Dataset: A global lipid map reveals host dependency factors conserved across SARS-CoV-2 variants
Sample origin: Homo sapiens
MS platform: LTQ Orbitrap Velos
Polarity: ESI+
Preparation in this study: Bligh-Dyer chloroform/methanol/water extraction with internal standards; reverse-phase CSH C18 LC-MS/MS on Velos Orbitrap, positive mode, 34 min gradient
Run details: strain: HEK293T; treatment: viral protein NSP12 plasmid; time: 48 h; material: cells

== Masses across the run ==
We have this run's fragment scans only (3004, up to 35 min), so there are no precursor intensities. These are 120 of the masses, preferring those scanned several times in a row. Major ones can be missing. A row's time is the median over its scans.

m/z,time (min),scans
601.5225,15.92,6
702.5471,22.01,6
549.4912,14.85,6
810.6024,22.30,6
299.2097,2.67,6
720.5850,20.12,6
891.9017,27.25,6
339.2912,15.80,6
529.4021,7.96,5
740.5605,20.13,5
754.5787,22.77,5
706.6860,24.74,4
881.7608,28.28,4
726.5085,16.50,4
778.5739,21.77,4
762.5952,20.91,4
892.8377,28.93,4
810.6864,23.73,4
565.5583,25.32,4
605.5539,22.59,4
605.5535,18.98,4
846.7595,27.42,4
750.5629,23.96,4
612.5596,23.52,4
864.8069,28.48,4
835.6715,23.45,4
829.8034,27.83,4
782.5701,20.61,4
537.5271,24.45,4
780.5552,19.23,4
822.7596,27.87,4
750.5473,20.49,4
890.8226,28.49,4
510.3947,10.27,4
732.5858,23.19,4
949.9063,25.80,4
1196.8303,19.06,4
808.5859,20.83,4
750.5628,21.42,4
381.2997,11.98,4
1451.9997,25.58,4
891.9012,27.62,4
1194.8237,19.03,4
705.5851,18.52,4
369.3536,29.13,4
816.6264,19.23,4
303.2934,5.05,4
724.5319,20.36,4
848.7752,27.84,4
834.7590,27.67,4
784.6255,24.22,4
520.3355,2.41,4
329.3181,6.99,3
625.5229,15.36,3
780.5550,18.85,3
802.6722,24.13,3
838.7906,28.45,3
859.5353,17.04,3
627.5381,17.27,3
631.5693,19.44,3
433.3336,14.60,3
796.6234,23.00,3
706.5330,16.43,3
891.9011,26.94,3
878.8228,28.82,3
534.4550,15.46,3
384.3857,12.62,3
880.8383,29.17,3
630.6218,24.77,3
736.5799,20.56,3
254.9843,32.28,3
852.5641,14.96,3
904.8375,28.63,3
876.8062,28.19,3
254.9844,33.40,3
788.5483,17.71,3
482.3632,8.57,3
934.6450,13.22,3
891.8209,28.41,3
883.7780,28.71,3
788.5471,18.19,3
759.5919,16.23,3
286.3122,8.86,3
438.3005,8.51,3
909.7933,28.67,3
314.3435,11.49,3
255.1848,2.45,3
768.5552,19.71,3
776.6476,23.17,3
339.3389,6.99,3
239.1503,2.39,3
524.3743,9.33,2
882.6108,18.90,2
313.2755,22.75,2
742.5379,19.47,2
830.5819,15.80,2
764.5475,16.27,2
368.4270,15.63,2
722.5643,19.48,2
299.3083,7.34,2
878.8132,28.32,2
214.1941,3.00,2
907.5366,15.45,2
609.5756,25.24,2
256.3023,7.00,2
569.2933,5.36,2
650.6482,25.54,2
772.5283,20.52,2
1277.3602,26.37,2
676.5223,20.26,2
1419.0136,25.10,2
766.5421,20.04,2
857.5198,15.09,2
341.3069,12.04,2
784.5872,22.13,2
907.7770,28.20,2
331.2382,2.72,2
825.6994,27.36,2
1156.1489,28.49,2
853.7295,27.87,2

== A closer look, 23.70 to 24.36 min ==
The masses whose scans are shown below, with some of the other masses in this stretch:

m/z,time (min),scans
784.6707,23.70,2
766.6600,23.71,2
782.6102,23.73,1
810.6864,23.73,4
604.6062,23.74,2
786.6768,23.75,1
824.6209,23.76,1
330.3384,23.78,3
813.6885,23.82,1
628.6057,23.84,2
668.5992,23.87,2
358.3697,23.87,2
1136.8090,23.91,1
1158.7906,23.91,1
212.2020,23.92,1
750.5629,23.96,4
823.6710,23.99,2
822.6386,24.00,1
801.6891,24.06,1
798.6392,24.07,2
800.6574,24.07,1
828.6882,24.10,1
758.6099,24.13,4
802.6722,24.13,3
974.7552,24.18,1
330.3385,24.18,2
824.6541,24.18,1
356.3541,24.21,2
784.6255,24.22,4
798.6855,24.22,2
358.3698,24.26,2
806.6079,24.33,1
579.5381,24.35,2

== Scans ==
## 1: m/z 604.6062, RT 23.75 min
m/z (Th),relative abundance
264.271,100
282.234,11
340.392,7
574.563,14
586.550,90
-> Tentative composition C40H78NO2+.

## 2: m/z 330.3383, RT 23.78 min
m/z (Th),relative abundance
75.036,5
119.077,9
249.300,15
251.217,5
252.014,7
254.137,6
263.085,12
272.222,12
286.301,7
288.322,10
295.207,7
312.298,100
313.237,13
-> Tentative composition C20H44NO2+. Much of the strong signal is not assigned to this ion.

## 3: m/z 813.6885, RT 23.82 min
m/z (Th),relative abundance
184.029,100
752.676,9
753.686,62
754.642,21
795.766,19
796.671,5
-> Tentative composition C47H94N2O6P+. A better scan would help confirm this.

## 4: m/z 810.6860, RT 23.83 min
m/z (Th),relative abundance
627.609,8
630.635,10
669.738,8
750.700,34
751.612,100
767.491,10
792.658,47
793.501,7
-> Probably HexCer 42:2;O2, C48H91NO8, as [M+H]+. A better scan would help confirm this. Confidence 0.77.
Fragment ions:
  751.612 = C45H83O8+ (C3H9N lost)

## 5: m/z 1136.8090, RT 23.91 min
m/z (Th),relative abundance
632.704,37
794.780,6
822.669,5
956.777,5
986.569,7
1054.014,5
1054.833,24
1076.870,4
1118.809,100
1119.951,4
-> Tentative composition C60H114NO18+.

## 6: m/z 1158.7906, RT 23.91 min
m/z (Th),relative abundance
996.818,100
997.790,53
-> Tentative composition C60H113NNaO18+. Another ion of the same compound would help confirm this.

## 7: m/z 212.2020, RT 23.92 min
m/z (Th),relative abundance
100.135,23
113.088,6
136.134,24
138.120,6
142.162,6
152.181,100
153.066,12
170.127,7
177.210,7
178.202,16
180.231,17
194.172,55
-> Tentative composition C13H26NO+. Much of the strong signal is not assigned to this ion.

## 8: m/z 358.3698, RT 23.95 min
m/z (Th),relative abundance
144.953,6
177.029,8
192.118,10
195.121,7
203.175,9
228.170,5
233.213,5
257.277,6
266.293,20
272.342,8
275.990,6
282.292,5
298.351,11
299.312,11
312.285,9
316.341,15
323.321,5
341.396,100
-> Tentative composition C22H48NO2+.

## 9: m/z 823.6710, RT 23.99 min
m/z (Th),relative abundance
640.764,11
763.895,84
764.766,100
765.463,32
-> The ion is C46H93N2NaO6P+. A better scan would help confirm this. Much of the strong signal is not assigned to this ion.

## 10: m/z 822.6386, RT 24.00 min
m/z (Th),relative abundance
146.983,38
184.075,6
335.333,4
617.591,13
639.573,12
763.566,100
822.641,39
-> Ion C46H90NNaO7P+, likely [M+Na]+ of C46H90NO7P; structure open. Confidence 0.74. Class: Glycerophospholipids.
Fragment ions:
  822.641 = C46H90NNaO7P+ (precursor)
  763.566 = C43H81NaO7P+ (C3H9N lost)
  617.591 = C41H77O3+
  335.333 = C23H43O+
  146.983 = C2H5NaO4P+

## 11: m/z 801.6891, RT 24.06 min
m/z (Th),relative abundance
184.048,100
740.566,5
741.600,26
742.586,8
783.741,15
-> Tentative composition C46H94N2O6P+. A better scan would help confirm this.

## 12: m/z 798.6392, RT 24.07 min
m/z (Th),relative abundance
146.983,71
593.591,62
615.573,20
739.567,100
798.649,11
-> Probably PC O-36:0, C44H90NO7P, as [M+Na]+. Confidence 0.76.
Fragment ions:
  798.649 = C44H90NNaO7P+ (precursor)
  739.567 = C41H81NaO7P+ (C3H9N lost)
  593.591 = C39H77O3+
  146.983 = C2H5NaO4P+

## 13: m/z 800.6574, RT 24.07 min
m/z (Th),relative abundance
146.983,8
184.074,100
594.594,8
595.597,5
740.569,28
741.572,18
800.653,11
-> Appears at about the same time as scan 10, and together they fit one molecule, C46H90NO7P, as [M+Na]+ there and [M+H]+ here. [M+H]+ of PC O-38:2, C46H90NO7P. Confidence 0.97.
Fragment ions:
  800.653 = C46H91NO7P+ (precursor)
  184.074 = C5H15NO4P+

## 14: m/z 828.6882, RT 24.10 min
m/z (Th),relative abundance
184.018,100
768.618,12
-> Tentative composition C48H95NO7P+. A better scan would help confirm this. Much of the strong signal is not assigned to this ion.

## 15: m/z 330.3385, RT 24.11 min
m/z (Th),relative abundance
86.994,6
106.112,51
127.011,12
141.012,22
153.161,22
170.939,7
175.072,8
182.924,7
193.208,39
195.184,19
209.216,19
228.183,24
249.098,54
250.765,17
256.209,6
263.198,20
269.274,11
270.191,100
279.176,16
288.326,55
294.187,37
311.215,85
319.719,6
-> Tentative composition C20H44NO2+. Much of the strong signal is not assigned to this ion.

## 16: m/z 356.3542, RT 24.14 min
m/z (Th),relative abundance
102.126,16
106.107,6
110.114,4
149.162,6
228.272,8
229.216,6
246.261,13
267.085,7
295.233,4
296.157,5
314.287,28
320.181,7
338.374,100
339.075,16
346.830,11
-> The ion is C22H46NO2+. Much of the strong signal is not assigned to this ion.

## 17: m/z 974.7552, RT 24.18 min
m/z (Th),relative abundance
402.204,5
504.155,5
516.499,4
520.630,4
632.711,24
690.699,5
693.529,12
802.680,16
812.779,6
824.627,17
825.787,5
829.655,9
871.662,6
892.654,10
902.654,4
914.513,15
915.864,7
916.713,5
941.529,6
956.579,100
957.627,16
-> Tentative composition C54H104NO13+. A better scan would help confirm this.

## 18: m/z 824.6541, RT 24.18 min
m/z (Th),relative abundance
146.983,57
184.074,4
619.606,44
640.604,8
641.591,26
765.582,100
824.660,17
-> Tentative composition C46H92NNaO7P+. Confidence 0.64. Class: Glycerophospholipids.
Fragment ions:
  824.660 = C46H92NNaO7P+ (precursor)
  765.582 = C43H83NaO7P+ (C3H9N lost)
  641.591 = C43H77O3+
  640.604 = C41H79NNaO2+
  619.606 = C41H79O3+
  146.983 = C2H5NaO4P+

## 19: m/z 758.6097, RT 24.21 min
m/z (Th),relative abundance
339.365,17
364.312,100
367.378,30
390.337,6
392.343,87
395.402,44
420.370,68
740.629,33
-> Tentatively the lipid PE 38:0 (C43H86NO8P, [M+H-H2O]+). Confidence 0.51.
Fragment ions:
  339.365 = C23H47O+

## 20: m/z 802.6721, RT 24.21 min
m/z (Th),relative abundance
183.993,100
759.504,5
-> Tentative composition C46H93NO7P+. Confidence 0.82. Class: Glycerophospholipids. A better scan would help confirm this.
Fragment ions:
  183.993 = C7H5O4P+•

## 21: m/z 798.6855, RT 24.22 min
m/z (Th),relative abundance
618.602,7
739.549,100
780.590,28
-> Tentative composition C47H92NO8+. A better scan would help confirm this. Much of the strong signal is not assigned to this ion.

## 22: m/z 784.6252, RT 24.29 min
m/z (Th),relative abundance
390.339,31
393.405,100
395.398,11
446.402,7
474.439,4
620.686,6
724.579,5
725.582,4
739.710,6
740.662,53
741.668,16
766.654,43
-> The ion is C45H87NO7P+. A better scan would help confirm this. Much of the strong signal is not assigned to this ion.

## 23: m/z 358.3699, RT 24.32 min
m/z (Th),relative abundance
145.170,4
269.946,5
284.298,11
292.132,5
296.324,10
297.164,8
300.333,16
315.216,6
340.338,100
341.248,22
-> Tentative composition C22H48NO2+. Much of the strong signal is not assigned to this ion.

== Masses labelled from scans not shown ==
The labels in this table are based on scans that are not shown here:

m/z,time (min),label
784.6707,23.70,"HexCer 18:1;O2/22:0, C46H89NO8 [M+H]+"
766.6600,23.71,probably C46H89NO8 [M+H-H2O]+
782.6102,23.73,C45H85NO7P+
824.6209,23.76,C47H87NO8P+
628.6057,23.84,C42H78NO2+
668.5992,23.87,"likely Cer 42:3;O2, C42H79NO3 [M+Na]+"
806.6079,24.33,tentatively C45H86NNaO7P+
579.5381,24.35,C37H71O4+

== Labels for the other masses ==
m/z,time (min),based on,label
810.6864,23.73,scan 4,"likely HexCer 42:2;O2, C48H91NO8 [M+H]+"
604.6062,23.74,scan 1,tentatively C40H78NO2+
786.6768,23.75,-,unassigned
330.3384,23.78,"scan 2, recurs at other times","tentatively C20H44NO2+ (the spectrum may be mixed) (perhaps background, or a peak's tail)"
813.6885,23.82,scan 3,tentatively C47H94N2O6P+
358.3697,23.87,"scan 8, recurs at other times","tentatively C22H48NO2+ (perhaps background, or a peak's tail)"
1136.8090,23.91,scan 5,tentatively C60H114NO18+
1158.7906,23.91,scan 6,tentatively C60H113NNaO18+
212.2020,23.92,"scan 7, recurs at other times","tentatively C13H26NO+ (the spectrum may be mixed) (perhaps background, or a peak's tail)"
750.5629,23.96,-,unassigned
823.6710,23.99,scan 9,probably C46H93N2NaO6P+ (the spectrum may be mixed)
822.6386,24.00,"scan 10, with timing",probably [M+Na]+ of the molecule that gives 800.6574 (PC O-38:2)
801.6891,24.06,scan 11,tentatively C46H94N2O6P+
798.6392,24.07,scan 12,"likely PC O-36:0, C44H90NO7P [M+Na]+"
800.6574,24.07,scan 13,"PC O-38:2, C46H90NO7P [M+H]+"
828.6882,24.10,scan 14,tentatively C48H95NO7P+ (the spectrum may be mixed)
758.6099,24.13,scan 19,"tentatively PE 38:0, C43H86NO8P [M+H-H2O]+"
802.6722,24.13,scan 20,tentatively C46H93NO7P+
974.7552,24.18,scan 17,tentatively C54H104NO13+
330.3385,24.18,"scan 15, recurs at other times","tentatively C20H44NO2+ (the spectrum may be mixed) (perhaps background, or a peak's tail)"
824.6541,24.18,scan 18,tentatively C46H92NNaO7P+
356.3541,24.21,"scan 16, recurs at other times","probably C22H46NO2+ (the spectrum may be mixed) (perhaps background, or a peak's tail)"
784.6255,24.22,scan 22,probably C45H87NO7P+ (the spectrum may be mixed)
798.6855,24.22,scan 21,tentatively C47H92NO8+ (the spectrum may be mixed)
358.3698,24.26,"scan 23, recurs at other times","tentatively C22H48NO2+ (the spectrum may be mixed) (perhaps background, or a peak's tail)"

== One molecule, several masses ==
- At 24.07 min, 2 masses probably come from one molecule, PC O-38:2 (C46H90NO7P): 800.6574 [M+H]+ and 822.6386 [M+Na]+.